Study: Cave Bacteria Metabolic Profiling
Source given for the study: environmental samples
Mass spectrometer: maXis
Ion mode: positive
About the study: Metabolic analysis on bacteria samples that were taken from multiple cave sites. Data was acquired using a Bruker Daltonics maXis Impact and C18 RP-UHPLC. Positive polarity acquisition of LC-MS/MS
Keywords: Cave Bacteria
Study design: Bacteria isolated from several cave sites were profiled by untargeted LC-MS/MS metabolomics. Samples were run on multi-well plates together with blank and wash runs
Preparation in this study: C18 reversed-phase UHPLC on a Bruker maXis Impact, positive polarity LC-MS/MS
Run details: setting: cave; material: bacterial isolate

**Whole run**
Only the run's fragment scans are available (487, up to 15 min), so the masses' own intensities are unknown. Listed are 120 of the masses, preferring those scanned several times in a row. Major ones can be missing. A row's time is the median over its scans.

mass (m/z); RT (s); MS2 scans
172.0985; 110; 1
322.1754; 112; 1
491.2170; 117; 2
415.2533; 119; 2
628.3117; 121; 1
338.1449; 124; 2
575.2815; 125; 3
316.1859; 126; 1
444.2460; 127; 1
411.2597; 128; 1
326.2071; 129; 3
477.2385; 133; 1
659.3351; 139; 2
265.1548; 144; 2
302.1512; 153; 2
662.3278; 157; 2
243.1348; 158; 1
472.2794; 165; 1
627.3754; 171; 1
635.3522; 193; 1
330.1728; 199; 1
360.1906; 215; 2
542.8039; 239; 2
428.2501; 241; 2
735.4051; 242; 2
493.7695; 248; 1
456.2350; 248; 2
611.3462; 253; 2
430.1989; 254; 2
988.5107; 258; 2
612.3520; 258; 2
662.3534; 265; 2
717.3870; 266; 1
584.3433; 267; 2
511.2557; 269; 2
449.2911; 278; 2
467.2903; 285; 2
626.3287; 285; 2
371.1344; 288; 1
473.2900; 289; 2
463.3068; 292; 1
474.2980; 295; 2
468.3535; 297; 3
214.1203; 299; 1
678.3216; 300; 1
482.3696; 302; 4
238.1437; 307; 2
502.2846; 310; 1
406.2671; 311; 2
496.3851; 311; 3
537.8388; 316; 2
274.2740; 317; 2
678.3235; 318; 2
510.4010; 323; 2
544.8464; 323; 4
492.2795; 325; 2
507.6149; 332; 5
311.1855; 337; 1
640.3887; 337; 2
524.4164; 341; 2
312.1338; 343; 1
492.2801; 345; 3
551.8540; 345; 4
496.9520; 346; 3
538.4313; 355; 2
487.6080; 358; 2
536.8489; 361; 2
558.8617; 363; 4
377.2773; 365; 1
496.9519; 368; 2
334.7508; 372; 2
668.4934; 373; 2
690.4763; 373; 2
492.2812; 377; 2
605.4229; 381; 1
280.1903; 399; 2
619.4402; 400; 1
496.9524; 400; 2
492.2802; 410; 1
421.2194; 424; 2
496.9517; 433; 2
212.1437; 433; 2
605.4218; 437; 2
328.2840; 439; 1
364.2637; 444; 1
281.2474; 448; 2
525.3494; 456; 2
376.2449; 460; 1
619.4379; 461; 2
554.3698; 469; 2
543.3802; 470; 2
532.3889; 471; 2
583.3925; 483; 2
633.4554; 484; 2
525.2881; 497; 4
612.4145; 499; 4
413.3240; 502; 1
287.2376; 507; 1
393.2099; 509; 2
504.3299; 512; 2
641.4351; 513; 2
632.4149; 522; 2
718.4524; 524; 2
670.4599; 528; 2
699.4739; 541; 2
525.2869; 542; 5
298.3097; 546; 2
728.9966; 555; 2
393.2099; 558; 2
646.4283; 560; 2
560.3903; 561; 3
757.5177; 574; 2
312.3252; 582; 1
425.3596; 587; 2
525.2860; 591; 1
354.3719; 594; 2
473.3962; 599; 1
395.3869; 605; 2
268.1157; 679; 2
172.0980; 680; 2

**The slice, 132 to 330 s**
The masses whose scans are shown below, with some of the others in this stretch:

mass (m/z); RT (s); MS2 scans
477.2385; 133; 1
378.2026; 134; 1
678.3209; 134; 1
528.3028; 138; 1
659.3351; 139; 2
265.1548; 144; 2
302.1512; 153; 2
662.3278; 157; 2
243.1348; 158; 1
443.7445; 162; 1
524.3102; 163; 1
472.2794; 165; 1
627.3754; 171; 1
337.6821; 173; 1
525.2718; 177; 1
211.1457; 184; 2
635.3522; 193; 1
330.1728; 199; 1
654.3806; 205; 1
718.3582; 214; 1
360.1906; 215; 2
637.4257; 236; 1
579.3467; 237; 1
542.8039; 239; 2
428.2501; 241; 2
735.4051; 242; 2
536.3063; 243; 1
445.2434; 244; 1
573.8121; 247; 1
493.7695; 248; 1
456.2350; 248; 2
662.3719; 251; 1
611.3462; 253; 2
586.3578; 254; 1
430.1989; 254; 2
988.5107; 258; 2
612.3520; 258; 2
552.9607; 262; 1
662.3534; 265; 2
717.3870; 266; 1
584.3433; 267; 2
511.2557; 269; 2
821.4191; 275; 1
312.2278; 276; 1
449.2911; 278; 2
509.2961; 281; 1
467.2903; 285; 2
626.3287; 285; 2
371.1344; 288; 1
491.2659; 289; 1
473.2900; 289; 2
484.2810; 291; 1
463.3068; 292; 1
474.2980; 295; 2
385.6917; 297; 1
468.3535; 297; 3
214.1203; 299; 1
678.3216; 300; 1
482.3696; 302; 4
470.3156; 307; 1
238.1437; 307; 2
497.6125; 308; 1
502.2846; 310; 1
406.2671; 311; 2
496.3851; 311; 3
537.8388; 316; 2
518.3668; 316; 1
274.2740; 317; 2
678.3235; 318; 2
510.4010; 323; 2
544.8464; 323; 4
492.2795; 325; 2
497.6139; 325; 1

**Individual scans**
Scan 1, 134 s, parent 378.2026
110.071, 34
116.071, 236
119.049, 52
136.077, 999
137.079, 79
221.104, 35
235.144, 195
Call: Likely Tyr-Val-Pro, CC(C)C(NC(=O)C(N)Cc1ccc(O)cc1)C(=O)N1CCCC1C(=O)O or a close isomer (C19H27N3O5, [M+H]+). Likely class: Carboxylic acids and derivatives.
Peak assignments:
235.144 = C13H19N2O2+ (loss of C6H9NO3)
136.077 = C8H10NO+
119.049 = C8H7O+
116.071 = C5H10NO2+

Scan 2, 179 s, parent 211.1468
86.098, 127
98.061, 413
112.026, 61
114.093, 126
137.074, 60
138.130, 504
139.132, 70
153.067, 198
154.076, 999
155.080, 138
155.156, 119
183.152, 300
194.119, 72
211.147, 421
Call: Neutral losses: CO to 183.152. Small ions: 155.156 C9H19N2+, 138.130 C9H16N+, 114.093 C6H12NO+, 86.098 C5H12N+.

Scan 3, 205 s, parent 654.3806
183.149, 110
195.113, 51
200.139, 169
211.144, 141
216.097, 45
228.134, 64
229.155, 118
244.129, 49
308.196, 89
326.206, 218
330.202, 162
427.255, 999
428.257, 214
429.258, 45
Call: [M+H]+ of C30H51N7O9; a weak lead is CCC(C)C(NC(=O)C(N)CC(N)=O)C(=O)N1CCCC1C(=O)N1CCCC1C(=O)NC(CC(C)C)C(=O)NC(C(=O)O)C(C)O or something close to it. Likely class: Polypeptides.
Ranked candidates for C30H51N7O9 [M+H]+:
CCC(C)C(NC(=O)C(N)CC(N)=O)C(=O)N1CCCC1C(=O)N1CCCC1C(=O)NC(CC(C)C)C(=O)NC(C(=O)O)C(C)O: 37%
CC(C)CC(NC(=O)C1CCCN1C(=O)C1CCCN1C(=O)C(CC(C)C)NC(=O)C(N)CC(N)=O)C(=O)NC(C(=O)O)C(C)O: 6%
not listed: 57%
Peak assignments:
229.155 = C11H21N2O3+
228.134 = C10H18N3O3+
211.144 = C11H19N2O2+
200.139 = C9H18N3O2+
195.113 = C10H15N2O2+
183.149 = C10H19N2O+

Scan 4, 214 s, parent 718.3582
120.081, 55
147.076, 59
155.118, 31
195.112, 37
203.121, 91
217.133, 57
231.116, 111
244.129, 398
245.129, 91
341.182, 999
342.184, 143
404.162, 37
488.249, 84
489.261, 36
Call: Tentative composition C34H52N7O8S+.
Peak assignments:
217.133 = C13H17N2O+
203.121 = C9H19N2OS+
147.076 = C5H11N2O3+
120.081 = C8H10N+

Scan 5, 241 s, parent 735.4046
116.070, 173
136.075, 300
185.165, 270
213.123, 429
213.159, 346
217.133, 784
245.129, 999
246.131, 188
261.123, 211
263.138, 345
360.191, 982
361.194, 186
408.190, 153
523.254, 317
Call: [M+H]+ of C39H54N6O8; a weak lead is CC(C)CC(N)C(=O)NC(C(=O)NC(Cc1ccc(O)cc1)C(=O)N1CCCC1C(=O)NC(Cc1ccccc1)C(=O)N1CCCC1C(=O)O)C(C)C or something close to it. Likely class: Polypeptides.
Ranked candidates for C39H54N6O8 [M+H]+:
CC(C)CC(N)C(=O)NC(C(=O)NC(Cc1ccc(O)cc1)C(=O)N1CCCC1C(=O)NC(Cc1ccccc1)C(=O)N1CCCC1C(=O)O)C(C)C: 38%
CCC(C)C(NC(=O)C(N)C(C)C)C(=O)NC(Cc1ccc(O)cc1)C(=O)N1CCCC1C(=O)NC(Cc1ccccc1)C(=O)N1CCCC1C(=O)O (in silico): 3%
not listed: 59%
Peak assignments:
261.123 = C14H17N2O3+
245.129 = C14H17N2O2+
217.133 = C13H17N2O+
213.159 = C11H21N2O2+
213.123 = C10H17N2O3+
185.165 = C10H21N2O+
136.075 = C8H10NO+
116.070 = C5H10NO2+

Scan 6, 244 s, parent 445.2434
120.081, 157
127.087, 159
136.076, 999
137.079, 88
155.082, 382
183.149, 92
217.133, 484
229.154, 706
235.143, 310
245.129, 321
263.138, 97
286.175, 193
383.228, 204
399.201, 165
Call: Tentative formulas, best first: C23H33N4O5+, score 0.09. Neutral losses: C2H6O to 399.201.

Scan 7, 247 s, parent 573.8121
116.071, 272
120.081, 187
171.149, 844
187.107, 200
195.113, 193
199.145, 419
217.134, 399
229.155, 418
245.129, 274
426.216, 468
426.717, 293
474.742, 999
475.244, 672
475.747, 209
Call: Small ions: 116.071 C5H10NO2+.

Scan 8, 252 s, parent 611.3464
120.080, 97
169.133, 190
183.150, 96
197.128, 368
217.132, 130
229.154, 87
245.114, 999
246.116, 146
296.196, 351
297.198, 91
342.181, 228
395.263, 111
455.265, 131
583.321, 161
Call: Neutral losses: C2H4 to 583.321.

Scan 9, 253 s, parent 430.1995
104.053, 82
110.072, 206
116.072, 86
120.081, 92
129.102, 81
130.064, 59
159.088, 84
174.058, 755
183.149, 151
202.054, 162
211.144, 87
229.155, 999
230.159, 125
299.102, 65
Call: Tentative composition C19H32N3O6S+. Likely class: Carboxylic acids and derivatives. A better scan would help confirm this.
Peak assignments:
229.155 = C11H21N2O3+
211.144 = C11H19N2O2+
202.054 = C8H12NO3S+
183.149 = C10H19N2O+
174.058 = C7H12NO2S+
130.064 = C9H8N+
129.102 = C6H13N2O+
120.081 = C8H10N+
116.072 = C5H10NO2+
110.072 = C5H8N3+
104.053 = C4H10NS+

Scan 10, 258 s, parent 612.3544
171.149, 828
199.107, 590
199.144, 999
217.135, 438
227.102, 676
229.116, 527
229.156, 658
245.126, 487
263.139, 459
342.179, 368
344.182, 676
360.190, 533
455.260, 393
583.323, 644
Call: No confident match or formula.

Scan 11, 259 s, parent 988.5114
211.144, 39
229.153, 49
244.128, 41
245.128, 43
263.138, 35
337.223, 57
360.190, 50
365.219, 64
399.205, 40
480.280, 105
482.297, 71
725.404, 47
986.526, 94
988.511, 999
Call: Unknown.

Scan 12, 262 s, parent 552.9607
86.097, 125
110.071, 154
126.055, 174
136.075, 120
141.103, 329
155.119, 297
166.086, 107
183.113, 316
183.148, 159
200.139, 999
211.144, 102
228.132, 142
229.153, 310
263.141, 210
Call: Small ions: 86.097 C5H12N+.

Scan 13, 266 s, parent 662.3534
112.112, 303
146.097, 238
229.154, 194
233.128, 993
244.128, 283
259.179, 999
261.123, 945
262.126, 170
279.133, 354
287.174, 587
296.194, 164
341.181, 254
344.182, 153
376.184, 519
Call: Small ions: 112.112 C7H14N+.

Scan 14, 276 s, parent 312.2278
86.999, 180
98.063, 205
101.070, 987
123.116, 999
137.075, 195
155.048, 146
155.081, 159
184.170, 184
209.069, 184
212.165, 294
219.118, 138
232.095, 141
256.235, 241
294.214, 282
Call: Tentative composition C16H30N3O3+. This ion alone may not settle the call.

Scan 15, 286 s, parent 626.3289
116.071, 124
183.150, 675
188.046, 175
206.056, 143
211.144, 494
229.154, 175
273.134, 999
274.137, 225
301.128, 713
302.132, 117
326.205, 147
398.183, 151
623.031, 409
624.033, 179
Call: Ion C31H44N7O7+, likely [M+H]+ of C31H43N7O7; structure open.
Peak assignments:
229.154 = C11H21N2O3+
211.144 = C11H19N2O2+
206.056 = C9H8N3O3+
188.046 = C9H6N3O2+
183.150 = C10H19N2O+
116.071 = C5H10NO2+

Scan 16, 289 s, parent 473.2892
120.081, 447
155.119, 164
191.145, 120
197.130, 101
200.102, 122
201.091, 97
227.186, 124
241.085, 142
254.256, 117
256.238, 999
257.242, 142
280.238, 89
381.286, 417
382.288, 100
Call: Unassigned.

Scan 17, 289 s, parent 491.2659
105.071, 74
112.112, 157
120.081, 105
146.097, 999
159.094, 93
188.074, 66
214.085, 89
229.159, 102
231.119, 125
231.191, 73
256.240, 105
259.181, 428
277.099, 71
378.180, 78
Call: Small ions: 112.112 C7H14N+.

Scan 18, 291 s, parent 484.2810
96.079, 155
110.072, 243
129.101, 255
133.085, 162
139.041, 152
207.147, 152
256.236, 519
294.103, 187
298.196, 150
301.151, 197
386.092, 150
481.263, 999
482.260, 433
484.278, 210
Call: Unknown.

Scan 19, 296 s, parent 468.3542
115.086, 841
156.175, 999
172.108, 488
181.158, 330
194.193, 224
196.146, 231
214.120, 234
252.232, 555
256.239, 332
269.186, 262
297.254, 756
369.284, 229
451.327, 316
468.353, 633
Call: Tentative composition C24H46N5O4+.
Ranked candidates for C24H45N5O4 [M+H]+:
CCCCCCCCCC1CC(=O)NCC(=O)NC(CCCN)C(=O)NC(C(C)C)C(=O)N1: 29%
not listed: 71%
Peak assignments:
468.353 = precursor
451.327 = C24H43N4O4+ (loss of NH3)
369.284 = C19H37N4O3+ (loss of C5H9NO)
297.254 = C17H33N2O2+ (loss of C7H13N3O2)
269.186 = C14H25N2O3+ (loss of C10H21N3O)
256.239 = C14H30N3O+
252.232 = C16H30NO+
214.120 = C9H16N3O3+
181.158 = C12H21O+
172.108 = C7H14N3O2+
156.175 = C10H22N+
115.086 = C5H11N2O+

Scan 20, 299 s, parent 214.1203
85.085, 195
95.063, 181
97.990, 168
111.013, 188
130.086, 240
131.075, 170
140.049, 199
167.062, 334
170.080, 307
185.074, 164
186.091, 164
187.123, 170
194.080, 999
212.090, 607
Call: Tentative composition C12H17NNaO+. This ion alone may not settle the call. Much of the strong signal is not assigned to this ion.

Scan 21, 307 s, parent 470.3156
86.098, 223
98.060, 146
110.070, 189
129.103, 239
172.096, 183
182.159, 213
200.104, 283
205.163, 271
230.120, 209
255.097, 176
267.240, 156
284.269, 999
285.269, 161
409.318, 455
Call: Neutral losses: C8H13NO5 to 267.240. Small ions: 86.098 C5H12N+. Commonly read as 86.098 (leucine or isoleucine immonium), though other structures fit.

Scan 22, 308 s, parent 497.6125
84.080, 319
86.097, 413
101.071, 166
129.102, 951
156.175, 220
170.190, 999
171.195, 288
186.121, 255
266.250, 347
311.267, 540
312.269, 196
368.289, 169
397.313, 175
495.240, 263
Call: Small ions: 170.190 C11H24N+, 156.175 C10H22N+, 101.071 C4H9N2O+, 86.097 C5H12N+, 84.080 C5H10N+. Commonly read as 86.097 (leucine or isoleucine immonium), 84.080 (lysine or pipecolate immonium), though other structures fit.

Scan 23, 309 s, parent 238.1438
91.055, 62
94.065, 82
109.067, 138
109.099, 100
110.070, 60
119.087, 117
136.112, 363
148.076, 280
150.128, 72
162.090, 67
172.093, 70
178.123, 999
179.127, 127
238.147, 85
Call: Ion C13H20NO3+, likely [M+H]+ of C13H19NO3; structure open.
Peak assignments:
178.123 = C11H16NO+ (loss of C2H4O2)
162.090 = C10H12NO+ (loss of C3H8O2)
150.128 = C10H16N+ (loss of C3H4O3)
148.076 = C9H10NO+ (loss of C4H10O2)
136.112 = C9H14N+ (loss of C4H6O3)
119.087 = C9H11+ (loss of C4H9NO3)
109.067 = C7H9O+ (loss of C6H11NO2)
94.065 = C6H8N+ (loss of C7H12O3)
91.055 = C7H7+ (loss of C6H13NO3)

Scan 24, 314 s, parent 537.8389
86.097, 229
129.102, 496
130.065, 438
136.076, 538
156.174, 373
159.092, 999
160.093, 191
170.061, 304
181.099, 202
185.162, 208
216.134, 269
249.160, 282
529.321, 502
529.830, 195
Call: Small ions: 156.174 C10H22N+, 86.097 C5H12N+. Commonly read as 86.097 (leucine or isoleucine immonium), though other structures fit.

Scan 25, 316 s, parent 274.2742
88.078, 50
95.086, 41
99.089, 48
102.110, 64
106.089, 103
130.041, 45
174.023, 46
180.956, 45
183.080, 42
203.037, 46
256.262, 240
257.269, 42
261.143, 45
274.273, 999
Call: Tentative composition C16H36NO2+.

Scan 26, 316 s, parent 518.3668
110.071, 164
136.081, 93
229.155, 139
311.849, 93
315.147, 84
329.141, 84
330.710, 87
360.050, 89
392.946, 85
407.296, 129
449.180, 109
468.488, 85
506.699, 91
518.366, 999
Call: The ion is C26H49N5NaO4+. This ion alone may not settle the call.

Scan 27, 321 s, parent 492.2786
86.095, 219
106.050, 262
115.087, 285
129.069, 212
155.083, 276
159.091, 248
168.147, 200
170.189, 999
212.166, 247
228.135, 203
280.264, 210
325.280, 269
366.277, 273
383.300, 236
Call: Small ions: 170.189 C11H24N+, 115.087 C5H11N2O+, 86.095 C5H12N+. Commonly read as 86.095 (leucine or isoleucine immonium), though other structures fit.

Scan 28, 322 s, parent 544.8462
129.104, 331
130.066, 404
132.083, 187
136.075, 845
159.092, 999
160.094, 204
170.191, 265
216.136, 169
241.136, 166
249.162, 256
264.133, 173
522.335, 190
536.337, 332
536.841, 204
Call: Small ions: 170.191 C11H24N+, 129.104 C6H13N2O+.

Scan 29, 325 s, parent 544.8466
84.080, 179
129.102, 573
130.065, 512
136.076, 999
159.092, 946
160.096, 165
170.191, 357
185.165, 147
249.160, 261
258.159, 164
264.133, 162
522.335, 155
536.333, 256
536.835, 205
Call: Small ions: 170.191 C11H24N+, 84.080 C5H10N+. Commonly read as 84.080 (lysine or pipecolate immonium), though other structures fit.

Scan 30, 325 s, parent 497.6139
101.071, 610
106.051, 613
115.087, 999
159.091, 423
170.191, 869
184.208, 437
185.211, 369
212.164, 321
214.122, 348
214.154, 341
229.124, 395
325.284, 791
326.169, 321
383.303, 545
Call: Small ions: 170.191 C11H24N+, 115.087 C5H11N2O+, 101.071 C4H9N2O+.

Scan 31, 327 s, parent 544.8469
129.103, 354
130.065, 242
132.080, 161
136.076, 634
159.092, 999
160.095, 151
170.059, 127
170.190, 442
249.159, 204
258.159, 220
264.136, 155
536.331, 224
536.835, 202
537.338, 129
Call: Small ions: 170.190 C11H24N+.

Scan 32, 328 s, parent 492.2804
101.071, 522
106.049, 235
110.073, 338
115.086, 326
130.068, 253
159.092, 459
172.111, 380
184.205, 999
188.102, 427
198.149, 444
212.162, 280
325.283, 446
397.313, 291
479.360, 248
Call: Small ions: 115.086 C5H11N2O+, 106.049 C3H8NO3+, 101.071 C4H9N2O+.

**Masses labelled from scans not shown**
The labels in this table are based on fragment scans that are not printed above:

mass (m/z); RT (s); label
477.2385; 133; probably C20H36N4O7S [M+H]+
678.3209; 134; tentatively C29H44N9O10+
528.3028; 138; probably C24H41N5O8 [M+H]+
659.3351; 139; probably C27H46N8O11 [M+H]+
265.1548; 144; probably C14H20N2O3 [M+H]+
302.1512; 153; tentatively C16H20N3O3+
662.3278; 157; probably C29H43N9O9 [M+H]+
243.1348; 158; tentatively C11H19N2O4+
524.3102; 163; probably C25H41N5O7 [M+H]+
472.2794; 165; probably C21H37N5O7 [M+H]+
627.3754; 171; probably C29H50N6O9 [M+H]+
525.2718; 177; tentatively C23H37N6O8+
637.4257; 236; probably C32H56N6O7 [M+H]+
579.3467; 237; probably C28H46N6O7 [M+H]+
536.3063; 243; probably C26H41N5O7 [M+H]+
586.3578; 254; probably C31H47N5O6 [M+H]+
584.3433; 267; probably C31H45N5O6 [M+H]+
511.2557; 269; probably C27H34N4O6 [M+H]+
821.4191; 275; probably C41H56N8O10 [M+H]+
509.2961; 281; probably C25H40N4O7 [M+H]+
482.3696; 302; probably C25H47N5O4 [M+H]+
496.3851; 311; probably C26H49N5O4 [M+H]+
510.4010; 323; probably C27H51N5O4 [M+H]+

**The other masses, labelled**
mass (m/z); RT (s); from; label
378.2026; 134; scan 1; likely Tyr-Val-Pro or an isomer, C19H27N3O5 [M+H]+
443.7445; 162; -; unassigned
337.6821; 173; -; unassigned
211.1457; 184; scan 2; unassigned
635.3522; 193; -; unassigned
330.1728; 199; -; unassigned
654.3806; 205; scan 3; tentatively CCC(C)C(NC(=O)C(N)CC(N)=O)C(=O)N1CCCC1C(=O)N1CCCC1C(=O)NC(CC(C)C)C(=O)NC(C(=O)O)C(C)O or an isomer, C30H51N7O9 [M+H]+
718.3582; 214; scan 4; tentatively C34H52N7O8S+
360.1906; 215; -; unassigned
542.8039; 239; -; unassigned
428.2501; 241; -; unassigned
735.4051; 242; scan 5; tentatively CC(C)CC(N)C(=O)NC(C(=O)NC(Cc1ccc(O)cc1)C(=O)N1CCCC1C(=O)NC(Cc1ccccc1)C(=O)N1CCCC1C(=O)O)C(C)C or an isomer, C39H54N6O8 [M+H]+
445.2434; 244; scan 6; unassigned
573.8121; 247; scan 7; unassigned
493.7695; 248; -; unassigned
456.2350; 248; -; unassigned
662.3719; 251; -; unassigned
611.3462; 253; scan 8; unassigned
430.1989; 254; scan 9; tentatively C19H32N3O6S+
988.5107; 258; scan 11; unassigned
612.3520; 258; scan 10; unassigned
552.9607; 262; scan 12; unassigned
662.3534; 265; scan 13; unassigned
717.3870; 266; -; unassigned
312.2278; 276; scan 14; tentatively C16H30N3O3+
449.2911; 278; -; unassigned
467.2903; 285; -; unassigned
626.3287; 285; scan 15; probably C31H43N7O7 [M+H]+
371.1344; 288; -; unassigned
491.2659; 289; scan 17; unassigned
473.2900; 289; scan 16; unassigned
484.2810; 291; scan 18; unassigned
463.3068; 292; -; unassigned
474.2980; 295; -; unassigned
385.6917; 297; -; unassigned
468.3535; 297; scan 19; tentatively C24H46N5O4+
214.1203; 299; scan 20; tentatively C12H17NNaO+ (the spectrum may be mixed)
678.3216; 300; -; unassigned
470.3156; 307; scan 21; unassigned
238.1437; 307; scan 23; probably C13H19NO3 [M+H]+
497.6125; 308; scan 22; unassigned
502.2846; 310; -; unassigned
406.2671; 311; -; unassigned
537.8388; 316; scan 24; unassigned
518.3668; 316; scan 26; probably C26H49N5NaO4+
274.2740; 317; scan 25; tentatively C16H36NO2+
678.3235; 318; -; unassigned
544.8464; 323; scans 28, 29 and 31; unassigned
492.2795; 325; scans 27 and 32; unassigned
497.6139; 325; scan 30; unassigned